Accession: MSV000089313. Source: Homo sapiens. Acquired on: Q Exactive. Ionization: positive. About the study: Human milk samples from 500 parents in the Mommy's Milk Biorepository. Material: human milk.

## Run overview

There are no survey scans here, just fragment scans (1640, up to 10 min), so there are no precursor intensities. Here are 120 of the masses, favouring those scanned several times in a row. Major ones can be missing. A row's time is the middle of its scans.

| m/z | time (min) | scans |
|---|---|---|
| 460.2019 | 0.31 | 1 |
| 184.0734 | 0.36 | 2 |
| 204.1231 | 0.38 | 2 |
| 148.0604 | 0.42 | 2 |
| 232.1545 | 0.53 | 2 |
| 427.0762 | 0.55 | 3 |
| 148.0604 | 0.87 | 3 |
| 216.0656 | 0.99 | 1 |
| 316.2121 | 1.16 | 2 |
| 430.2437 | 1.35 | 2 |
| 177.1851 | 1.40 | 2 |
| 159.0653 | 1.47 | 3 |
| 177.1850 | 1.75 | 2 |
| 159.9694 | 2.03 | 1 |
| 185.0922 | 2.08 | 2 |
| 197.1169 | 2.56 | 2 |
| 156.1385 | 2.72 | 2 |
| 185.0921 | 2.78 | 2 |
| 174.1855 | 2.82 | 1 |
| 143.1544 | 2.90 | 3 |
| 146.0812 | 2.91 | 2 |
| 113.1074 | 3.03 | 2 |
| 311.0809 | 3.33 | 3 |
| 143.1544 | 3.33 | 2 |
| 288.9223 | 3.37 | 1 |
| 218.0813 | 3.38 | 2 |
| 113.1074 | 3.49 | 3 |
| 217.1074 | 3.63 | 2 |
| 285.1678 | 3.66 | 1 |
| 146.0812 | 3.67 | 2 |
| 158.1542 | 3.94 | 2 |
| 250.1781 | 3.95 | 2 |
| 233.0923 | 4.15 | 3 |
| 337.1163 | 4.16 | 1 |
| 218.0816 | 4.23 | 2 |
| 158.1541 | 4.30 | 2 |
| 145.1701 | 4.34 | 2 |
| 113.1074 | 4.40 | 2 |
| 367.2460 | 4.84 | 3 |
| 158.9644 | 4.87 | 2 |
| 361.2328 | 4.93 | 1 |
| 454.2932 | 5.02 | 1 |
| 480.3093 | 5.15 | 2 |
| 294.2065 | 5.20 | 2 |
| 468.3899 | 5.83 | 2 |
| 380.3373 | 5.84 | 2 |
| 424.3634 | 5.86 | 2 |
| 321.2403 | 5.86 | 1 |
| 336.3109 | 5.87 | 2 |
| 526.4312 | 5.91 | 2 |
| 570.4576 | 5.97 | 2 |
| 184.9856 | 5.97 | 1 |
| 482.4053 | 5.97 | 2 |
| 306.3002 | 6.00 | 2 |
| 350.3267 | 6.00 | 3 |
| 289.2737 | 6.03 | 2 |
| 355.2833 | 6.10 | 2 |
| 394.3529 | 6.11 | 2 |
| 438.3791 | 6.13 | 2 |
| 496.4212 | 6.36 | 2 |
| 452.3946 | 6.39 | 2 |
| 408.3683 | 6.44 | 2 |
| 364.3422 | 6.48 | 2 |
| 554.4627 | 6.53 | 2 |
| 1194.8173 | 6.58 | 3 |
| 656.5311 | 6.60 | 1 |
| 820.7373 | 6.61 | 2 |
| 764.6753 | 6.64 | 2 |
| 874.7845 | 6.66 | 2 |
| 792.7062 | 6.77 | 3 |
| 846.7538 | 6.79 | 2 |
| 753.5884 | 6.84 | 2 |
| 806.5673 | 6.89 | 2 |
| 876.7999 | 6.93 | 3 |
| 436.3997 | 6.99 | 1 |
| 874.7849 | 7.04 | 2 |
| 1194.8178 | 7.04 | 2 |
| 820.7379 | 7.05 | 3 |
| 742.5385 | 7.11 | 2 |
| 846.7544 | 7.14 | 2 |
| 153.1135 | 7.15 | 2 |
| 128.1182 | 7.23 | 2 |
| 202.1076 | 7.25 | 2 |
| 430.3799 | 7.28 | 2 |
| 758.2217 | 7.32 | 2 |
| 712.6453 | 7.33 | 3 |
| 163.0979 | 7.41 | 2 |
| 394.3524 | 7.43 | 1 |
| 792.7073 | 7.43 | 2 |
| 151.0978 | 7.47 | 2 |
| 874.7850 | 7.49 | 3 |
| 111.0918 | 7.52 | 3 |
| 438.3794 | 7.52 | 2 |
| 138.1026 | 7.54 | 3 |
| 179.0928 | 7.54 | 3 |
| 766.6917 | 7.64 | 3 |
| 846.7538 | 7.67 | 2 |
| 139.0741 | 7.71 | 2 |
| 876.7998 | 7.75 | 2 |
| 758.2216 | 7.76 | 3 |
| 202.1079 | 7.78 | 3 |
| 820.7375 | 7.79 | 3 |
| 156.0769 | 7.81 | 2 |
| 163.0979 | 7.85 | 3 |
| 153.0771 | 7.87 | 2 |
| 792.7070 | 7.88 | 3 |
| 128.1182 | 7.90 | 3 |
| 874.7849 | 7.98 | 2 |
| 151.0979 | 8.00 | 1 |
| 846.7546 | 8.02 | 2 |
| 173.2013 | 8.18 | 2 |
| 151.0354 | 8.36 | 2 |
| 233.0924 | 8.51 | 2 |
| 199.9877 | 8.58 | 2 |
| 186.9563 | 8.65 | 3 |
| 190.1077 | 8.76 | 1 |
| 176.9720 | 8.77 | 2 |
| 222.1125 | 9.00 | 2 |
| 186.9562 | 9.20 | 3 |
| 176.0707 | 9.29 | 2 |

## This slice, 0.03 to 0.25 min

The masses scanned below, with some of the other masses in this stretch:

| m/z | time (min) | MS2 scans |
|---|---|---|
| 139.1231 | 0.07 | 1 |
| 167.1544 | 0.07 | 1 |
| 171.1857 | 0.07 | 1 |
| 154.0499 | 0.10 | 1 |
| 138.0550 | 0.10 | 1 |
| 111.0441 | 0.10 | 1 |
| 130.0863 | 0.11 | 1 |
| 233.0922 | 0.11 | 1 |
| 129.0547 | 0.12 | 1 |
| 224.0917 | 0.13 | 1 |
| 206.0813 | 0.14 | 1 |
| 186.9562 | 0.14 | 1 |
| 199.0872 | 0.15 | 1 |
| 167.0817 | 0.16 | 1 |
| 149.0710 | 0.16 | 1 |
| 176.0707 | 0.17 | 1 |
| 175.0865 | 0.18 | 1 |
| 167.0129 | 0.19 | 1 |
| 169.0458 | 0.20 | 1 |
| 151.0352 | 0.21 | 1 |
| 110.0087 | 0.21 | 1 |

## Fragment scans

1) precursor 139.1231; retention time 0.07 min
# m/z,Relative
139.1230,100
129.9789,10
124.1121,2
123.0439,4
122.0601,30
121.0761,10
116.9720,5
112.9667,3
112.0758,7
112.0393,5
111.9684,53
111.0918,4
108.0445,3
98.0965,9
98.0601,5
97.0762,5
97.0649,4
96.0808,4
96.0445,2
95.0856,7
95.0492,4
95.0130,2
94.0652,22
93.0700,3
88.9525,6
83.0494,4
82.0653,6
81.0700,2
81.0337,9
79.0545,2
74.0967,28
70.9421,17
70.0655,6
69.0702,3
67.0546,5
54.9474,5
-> Ion formula probably C8H15N2+.

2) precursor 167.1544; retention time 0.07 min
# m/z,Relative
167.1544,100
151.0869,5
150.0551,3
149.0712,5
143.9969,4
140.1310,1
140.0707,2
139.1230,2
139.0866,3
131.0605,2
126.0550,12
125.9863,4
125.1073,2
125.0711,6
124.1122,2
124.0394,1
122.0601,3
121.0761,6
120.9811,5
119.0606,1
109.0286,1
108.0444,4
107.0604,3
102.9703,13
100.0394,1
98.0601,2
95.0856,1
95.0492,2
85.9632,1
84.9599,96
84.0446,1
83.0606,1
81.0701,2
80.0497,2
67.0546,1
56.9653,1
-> Ion formula probably C10H19N2+. The call may need more than this one scan. Much of the strong signal is not assigned to this ion.

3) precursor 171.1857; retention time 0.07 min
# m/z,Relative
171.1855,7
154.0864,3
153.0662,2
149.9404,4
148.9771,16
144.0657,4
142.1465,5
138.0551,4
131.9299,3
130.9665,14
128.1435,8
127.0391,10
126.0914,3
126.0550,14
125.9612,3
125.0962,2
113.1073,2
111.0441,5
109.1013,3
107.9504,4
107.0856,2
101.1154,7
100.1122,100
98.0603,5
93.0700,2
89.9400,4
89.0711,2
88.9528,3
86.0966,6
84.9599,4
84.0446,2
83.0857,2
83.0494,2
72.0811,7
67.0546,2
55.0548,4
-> Likely formula C10H22N2 ([M+H]+, ion C10H23N2+). A better scan would help confirm this. Estimated probability 0.84.
Annotated peaks: 171.1855 C10H23N2+ (precursor); 128.1435 C8H18N+ loss of C2H5N; 100.1122 C6H14N+ loss of C4H9N; 86.0966 C5H12N+ loss of C5H11N; 72.0811 C4H10N+ loss of C6H13N

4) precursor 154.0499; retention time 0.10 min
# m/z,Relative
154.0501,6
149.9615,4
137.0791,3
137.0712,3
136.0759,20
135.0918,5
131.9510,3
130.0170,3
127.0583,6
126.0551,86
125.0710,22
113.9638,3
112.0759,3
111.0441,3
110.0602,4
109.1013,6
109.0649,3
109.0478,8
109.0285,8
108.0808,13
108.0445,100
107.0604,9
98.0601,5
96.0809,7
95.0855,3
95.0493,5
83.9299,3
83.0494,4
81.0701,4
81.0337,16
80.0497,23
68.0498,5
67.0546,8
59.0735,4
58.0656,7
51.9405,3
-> Likely formula C7H7NO3 ([M+H]+, ion C7H8NO3+). Estimated probability 0.81.
Annotated peaks: 154.0501 C7H8NO3+ (precursor); 126.0551 C6H8NO2+ loss of CO; 109.0285 C6H5O2+ loss of CH3NO; 108.0445 C6H6NO+ loss of CH2O2; 98.0601 C5H8NO+ loss of C2O2; 95.0493 C6H7O+ loss of CHNO2; 83.0494 C5H7O+ loss of C2HNO2; 81.0337 C5H5O+ loss of C2H3NO2; 80.0497 C5H6N+ loss of C2H2O3; 68.0498 C4H6N+ loss of C3H2O3; 67.0546 C5H7+ loss of C2HNO3

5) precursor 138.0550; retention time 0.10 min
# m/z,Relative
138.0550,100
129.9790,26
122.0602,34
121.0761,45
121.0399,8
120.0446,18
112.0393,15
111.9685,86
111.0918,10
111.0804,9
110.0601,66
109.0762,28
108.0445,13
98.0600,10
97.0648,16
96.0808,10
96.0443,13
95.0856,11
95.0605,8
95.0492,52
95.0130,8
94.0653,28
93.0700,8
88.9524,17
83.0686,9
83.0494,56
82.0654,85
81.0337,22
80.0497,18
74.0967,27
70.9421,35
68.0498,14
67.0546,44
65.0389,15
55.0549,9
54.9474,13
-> The ion is C7H8NO2+. Estimated probability 0.99.
Annotated peaks: 138.0550 C7H8NO2+ (precursor); 120.0446 C7H6NO+ loss of H2O; 112.0393 C5H6NO2+ loss of C2H2; 110.0601 C6H8NO+ loss of CO; 108.0445 C6H6NO+ loss of CH2O; 96.0443 C5H6NO+ loss of C2H2O; 95.0492 C6H7O+ loss of HNCO; 95.0130 C5H3O2+ loss of C2H5N; 94.0653 C6H8N+ loss of CO2; 83.0494 C5H7O+ loss of C2HNO; 82.0654 C5H8N+ loss of C2O2; 81.0337 C5H5O+ loss of C2H3NO; 80.0497 C5H6N+ loss of C2H2O2; 68.0498 C4H6N+ loss of C3H2O2; 67.0546 C5H7+ loss of C2HNO2; 65.0389 C5H5+ loss of C2H3NO2; 55.0549 C4H7+ loss of C3HNO2

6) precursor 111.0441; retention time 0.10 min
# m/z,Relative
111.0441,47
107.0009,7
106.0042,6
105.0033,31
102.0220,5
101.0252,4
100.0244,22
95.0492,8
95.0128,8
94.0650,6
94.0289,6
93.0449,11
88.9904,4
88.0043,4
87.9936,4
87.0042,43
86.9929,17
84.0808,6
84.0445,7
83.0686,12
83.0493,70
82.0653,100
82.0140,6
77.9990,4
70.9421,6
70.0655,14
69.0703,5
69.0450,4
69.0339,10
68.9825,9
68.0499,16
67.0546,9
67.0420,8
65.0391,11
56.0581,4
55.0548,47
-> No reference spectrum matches. Formula: undetermined. Losses from the precursor: CO to 83.0493, CH2O2 to 65.0391. By mass alone: 95.0492 C6H7O+, 95.0128 C5H3O2+, 83.0493 C5H7O+, 69.0339 C4H5O+, 67.0546 C5H7+, 65.0391 C5H5+.

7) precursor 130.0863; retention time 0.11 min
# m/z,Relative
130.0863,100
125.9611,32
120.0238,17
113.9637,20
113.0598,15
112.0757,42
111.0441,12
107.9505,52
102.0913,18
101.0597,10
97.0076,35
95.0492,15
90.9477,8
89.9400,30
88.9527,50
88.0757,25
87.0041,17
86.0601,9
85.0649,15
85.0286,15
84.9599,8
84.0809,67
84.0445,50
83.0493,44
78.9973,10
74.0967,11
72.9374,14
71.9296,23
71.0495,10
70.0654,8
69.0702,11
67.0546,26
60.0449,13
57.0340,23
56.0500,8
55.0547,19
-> Likely formula C6H11NO2 ([M+H]+, ion C6H12NO2+). Estimated probability 0.82.
Annotated peaks: 130.0863 C6H12NO2+ (precursor); 113.0598 C6H9O2+ loss of NH3; 112.0757 C6H10NO+ loss of H2O; 102.0913 C5H12NO+ loss of CO; 101.0597 C5H9O2+ loss of CH3N; 95.0492 C6H7O+ loss of H2O + NH3; 88.0757 C4H10NO+ loss of C2H2O; 86.0601 C4H8NO+ loss of C2H4O; 85.0649 C5H9O+ loss of CH3NO; 85.0286 C4H5O2+ loss of C2H7N; 84.0809 C5H10N+ loss of CH2O2; 84.0445 C4H6NO+ loss of C2H6O; 83.0493 C5H7O+ loss of CH5NO; 74.0967 C4H12N+ loss of C2O2; 71.0495 C4H7O+ loss of C2H5NO; 70.0654 C4H8N+ loss of C2H4O2; 69.0702 C5H9+ loss of CH3NO2; 67.0546 C5H7+ loss of CH5NO2; 60.0449 C2H6NO+ loss of C4H6O; 57.0340 C3H5O+ loss of C3H7NO; 56.0500 C3H6N+ loss of C3H6O2; 55.0547 C4H7+ loss of C2H5NO2

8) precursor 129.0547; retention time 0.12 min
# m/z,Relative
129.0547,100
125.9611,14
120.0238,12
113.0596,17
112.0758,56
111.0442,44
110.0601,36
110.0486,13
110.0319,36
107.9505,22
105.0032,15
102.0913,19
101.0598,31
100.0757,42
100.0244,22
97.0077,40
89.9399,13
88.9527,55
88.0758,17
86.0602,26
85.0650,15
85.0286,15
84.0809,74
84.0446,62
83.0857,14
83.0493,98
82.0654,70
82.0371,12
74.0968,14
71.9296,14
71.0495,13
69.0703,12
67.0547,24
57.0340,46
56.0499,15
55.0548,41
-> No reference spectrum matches. Formula: undetermined. Losses from the precursor: H2O to 111.0442, CO to 101.0598, CH2O2 to 83.0493, C2H2O3 to 55.0548. By mass alone: 113.0596 C6H9O2+, 111.0442 C6H7O2+, 101.0598 C5H9O2+, 85.0650 C5H9O+, 85.0286 C4H5O2+, 84.0446 C4H6NO+, 83.0493 C5H7O+, 71.0495 C4H7O+, 69.0703 C5H9+, 67.0547 C5H7+, 56.0499 C3H6N+. Commonly read as 84.0446 (glutamate or glutamine fragment), though other structures fit.

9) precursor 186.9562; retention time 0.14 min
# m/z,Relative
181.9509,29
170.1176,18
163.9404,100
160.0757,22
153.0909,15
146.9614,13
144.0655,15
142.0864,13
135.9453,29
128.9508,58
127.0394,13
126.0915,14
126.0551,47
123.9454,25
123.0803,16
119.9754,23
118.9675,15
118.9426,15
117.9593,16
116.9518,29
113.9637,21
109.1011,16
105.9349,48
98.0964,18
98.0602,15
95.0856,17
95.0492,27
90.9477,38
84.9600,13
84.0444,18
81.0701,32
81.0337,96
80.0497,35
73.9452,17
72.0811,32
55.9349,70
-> Reads as inorganic or metal-containing ion. Estimated probability 0.80.

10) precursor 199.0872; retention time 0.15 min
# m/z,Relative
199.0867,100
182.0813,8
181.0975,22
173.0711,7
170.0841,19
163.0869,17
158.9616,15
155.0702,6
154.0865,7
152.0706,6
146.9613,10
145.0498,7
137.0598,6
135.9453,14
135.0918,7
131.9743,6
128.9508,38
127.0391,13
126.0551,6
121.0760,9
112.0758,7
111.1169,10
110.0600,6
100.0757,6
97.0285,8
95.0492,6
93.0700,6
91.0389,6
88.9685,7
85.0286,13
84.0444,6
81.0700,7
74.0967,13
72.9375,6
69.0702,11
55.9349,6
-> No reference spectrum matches. Formula: undetermined. By mass alone: 135.0918 C8H11N2+, 121.0760 C7H9N2+, 111.1169 C8H15+, 95.0492 C6H7O+, 93.0700 C7H9+, 81.0700 C6H9+, 69.0702 C5H9+.

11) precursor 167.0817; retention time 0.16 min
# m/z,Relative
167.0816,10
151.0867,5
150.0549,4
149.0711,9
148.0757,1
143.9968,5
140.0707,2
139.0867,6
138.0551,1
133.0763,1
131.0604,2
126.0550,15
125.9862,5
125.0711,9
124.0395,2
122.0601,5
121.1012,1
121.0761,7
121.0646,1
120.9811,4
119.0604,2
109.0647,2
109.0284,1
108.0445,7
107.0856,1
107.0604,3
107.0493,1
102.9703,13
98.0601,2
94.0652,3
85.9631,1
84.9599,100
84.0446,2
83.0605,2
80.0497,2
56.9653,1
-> Likely formula C8H10N2O2 ([M+H]+, ion C8H11N2O2+). Much of the strong signal is not assigned to this ion.

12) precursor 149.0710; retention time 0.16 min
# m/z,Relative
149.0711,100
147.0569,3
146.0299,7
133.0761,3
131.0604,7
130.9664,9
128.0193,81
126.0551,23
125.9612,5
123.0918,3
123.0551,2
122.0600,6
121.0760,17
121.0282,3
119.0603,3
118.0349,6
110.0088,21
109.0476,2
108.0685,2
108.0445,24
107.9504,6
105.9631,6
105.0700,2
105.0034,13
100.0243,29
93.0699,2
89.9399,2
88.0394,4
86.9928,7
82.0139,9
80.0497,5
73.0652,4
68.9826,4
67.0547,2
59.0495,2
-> The ion is C8H9N2O+. A better scan would help confirm this.

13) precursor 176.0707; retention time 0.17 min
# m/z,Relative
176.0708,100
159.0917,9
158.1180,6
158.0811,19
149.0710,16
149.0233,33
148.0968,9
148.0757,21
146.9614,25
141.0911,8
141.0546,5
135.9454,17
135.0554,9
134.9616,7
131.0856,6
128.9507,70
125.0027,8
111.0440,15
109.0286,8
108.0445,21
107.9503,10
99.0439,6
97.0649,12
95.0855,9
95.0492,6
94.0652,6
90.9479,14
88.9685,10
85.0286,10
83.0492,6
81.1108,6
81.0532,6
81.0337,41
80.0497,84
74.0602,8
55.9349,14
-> The ion is C10H10NO2+. A better scan would help confirm this.

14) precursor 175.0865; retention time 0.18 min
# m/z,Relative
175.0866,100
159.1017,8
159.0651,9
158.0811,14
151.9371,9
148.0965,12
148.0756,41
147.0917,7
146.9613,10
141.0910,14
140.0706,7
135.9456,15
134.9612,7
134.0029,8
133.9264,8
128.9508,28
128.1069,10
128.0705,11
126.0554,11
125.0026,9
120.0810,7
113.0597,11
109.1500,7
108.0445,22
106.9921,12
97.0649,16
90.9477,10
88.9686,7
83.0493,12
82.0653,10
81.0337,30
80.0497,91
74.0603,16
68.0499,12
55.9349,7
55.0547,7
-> Ion formula probably C10H11N2O+. Estimated probability 0.81.
Annotated peaks: 175.0866 C10H11N2O+ (precursor); 148.0756 C9H10NO+ loss of HCN; 147.0917 C9H11N2+ loss of CO; 120.0810 C8H10N+ loss of C2HNO; 108.0445 C6H6NO+ loss of C4H5N; 97.0649 C6H9O+ loss of C4H2N2; 83.0493 C5H7O+ loss of C5H4N2; 82.0653 C5H8N+ loss of C5H3NO; 81.0337 C5H5O+ loss of C5H6N2; 80.0497 C5H6N+ loss of C5H5NO; 68.0499 C4H6N+; 55.0547 C4H7+

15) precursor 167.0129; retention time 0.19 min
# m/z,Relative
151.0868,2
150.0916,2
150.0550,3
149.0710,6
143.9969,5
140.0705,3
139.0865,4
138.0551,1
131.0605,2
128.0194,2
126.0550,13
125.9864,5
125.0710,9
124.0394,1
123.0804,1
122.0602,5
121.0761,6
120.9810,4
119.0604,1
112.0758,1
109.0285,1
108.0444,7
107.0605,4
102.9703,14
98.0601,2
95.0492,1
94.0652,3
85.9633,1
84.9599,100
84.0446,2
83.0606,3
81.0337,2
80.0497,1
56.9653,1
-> Probably not a sample metabolite as such: calcium adduct ion, CaC5H7N2O2+. Estimated probability 0.65.

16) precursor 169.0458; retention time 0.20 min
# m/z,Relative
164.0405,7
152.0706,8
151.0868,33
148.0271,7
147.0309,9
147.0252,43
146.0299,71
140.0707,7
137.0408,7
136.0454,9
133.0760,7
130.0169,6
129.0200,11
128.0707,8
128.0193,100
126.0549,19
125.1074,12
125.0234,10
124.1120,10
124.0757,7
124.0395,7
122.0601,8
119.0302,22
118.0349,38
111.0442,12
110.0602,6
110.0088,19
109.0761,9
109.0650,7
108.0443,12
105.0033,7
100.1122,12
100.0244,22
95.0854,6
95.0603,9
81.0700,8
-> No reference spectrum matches. Formula: undetermined.

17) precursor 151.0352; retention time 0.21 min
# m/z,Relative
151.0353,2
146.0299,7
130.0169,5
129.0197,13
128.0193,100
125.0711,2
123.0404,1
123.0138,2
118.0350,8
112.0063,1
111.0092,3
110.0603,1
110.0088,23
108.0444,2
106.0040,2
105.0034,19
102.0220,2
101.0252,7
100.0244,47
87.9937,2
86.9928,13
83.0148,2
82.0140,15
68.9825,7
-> Probably not a sample metabolite as such: magnesium adduct ion, MgC5H7N2O2+. Estimated probability 0.79.

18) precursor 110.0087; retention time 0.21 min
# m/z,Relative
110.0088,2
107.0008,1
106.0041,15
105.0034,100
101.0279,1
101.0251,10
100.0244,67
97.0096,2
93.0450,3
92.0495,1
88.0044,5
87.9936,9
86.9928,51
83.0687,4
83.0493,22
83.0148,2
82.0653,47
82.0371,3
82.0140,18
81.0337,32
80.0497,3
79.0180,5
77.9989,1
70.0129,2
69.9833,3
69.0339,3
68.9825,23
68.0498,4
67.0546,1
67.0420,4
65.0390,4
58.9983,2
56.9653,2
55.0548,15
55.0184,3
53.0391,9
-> Probably not a sample metabolite as such: magnesium adduct ion, MgC3H4NO2+. Estimated probability 0.96.

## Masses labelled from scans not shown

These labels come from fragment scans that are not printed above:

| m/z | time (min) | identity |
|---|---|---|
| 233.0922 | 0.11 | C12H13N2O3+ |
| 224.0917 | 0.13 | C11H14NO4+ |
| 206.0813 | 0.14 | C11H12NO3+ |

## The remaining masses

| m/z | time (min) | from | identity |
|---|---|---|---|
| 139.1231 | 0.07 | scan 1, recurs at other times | tentatively C8H15N2+ (perhaps background, or a peak's tail) |
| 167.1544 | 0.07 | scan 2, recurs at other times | tentatively C10H19N2+ (the spectrum may be mixed) (perhaps background, or a peak's tail) |
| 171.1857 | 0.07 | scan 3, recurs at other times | probably C10H22N2 [M+H]+ (perhaps background, or a peak's tail) |
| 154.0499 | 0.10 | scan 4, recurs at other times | probably C7H7NO3 [M+H]+ (perhaps background, or a peak's tail) |
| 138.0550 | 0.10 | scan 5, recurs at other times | C7H8NO2+ (perhaps background, or a peak's tail) |
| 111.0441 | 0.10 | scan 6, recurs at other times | unassigned (perhaps background, or a peak's tail) |
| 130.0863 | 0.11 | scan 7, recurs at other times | probably C6H11NO2 [M+H]+ (perhaps background, or a peak's tail) |
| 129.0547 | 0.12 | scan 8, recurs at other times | unassigned (perhaps background, or a peak's tail) |
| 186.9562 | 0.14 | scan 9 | probably an inorganic or metal-containing ion |
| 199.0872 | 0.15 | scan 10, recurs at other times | unassigned (perhaps background, or a peak's tail) |
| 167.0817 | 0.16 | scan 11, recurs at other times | probably C8H10N2O2 [M+H]+ (the spectrum may be mixed) (perhaps background, or a peak's tail) |
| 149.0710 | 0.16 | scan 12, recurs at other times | probably C8H9N2O+ (perhaps background, or a peak's tail) |
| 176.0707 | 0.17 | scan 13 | probably C10H10NO2+ |
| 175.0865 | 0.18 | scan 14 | tentatively C10H11N2O+ |
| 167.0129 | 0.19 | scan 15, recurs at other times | probably a calcium adduct ion (perhaps background, or a peak's tail) |
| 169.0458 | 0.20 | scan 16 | unassigned |
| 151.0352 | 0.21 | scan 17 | probably a magnesium adduct ion |
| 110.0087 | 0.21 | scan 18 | probably a magnesium adduct ion |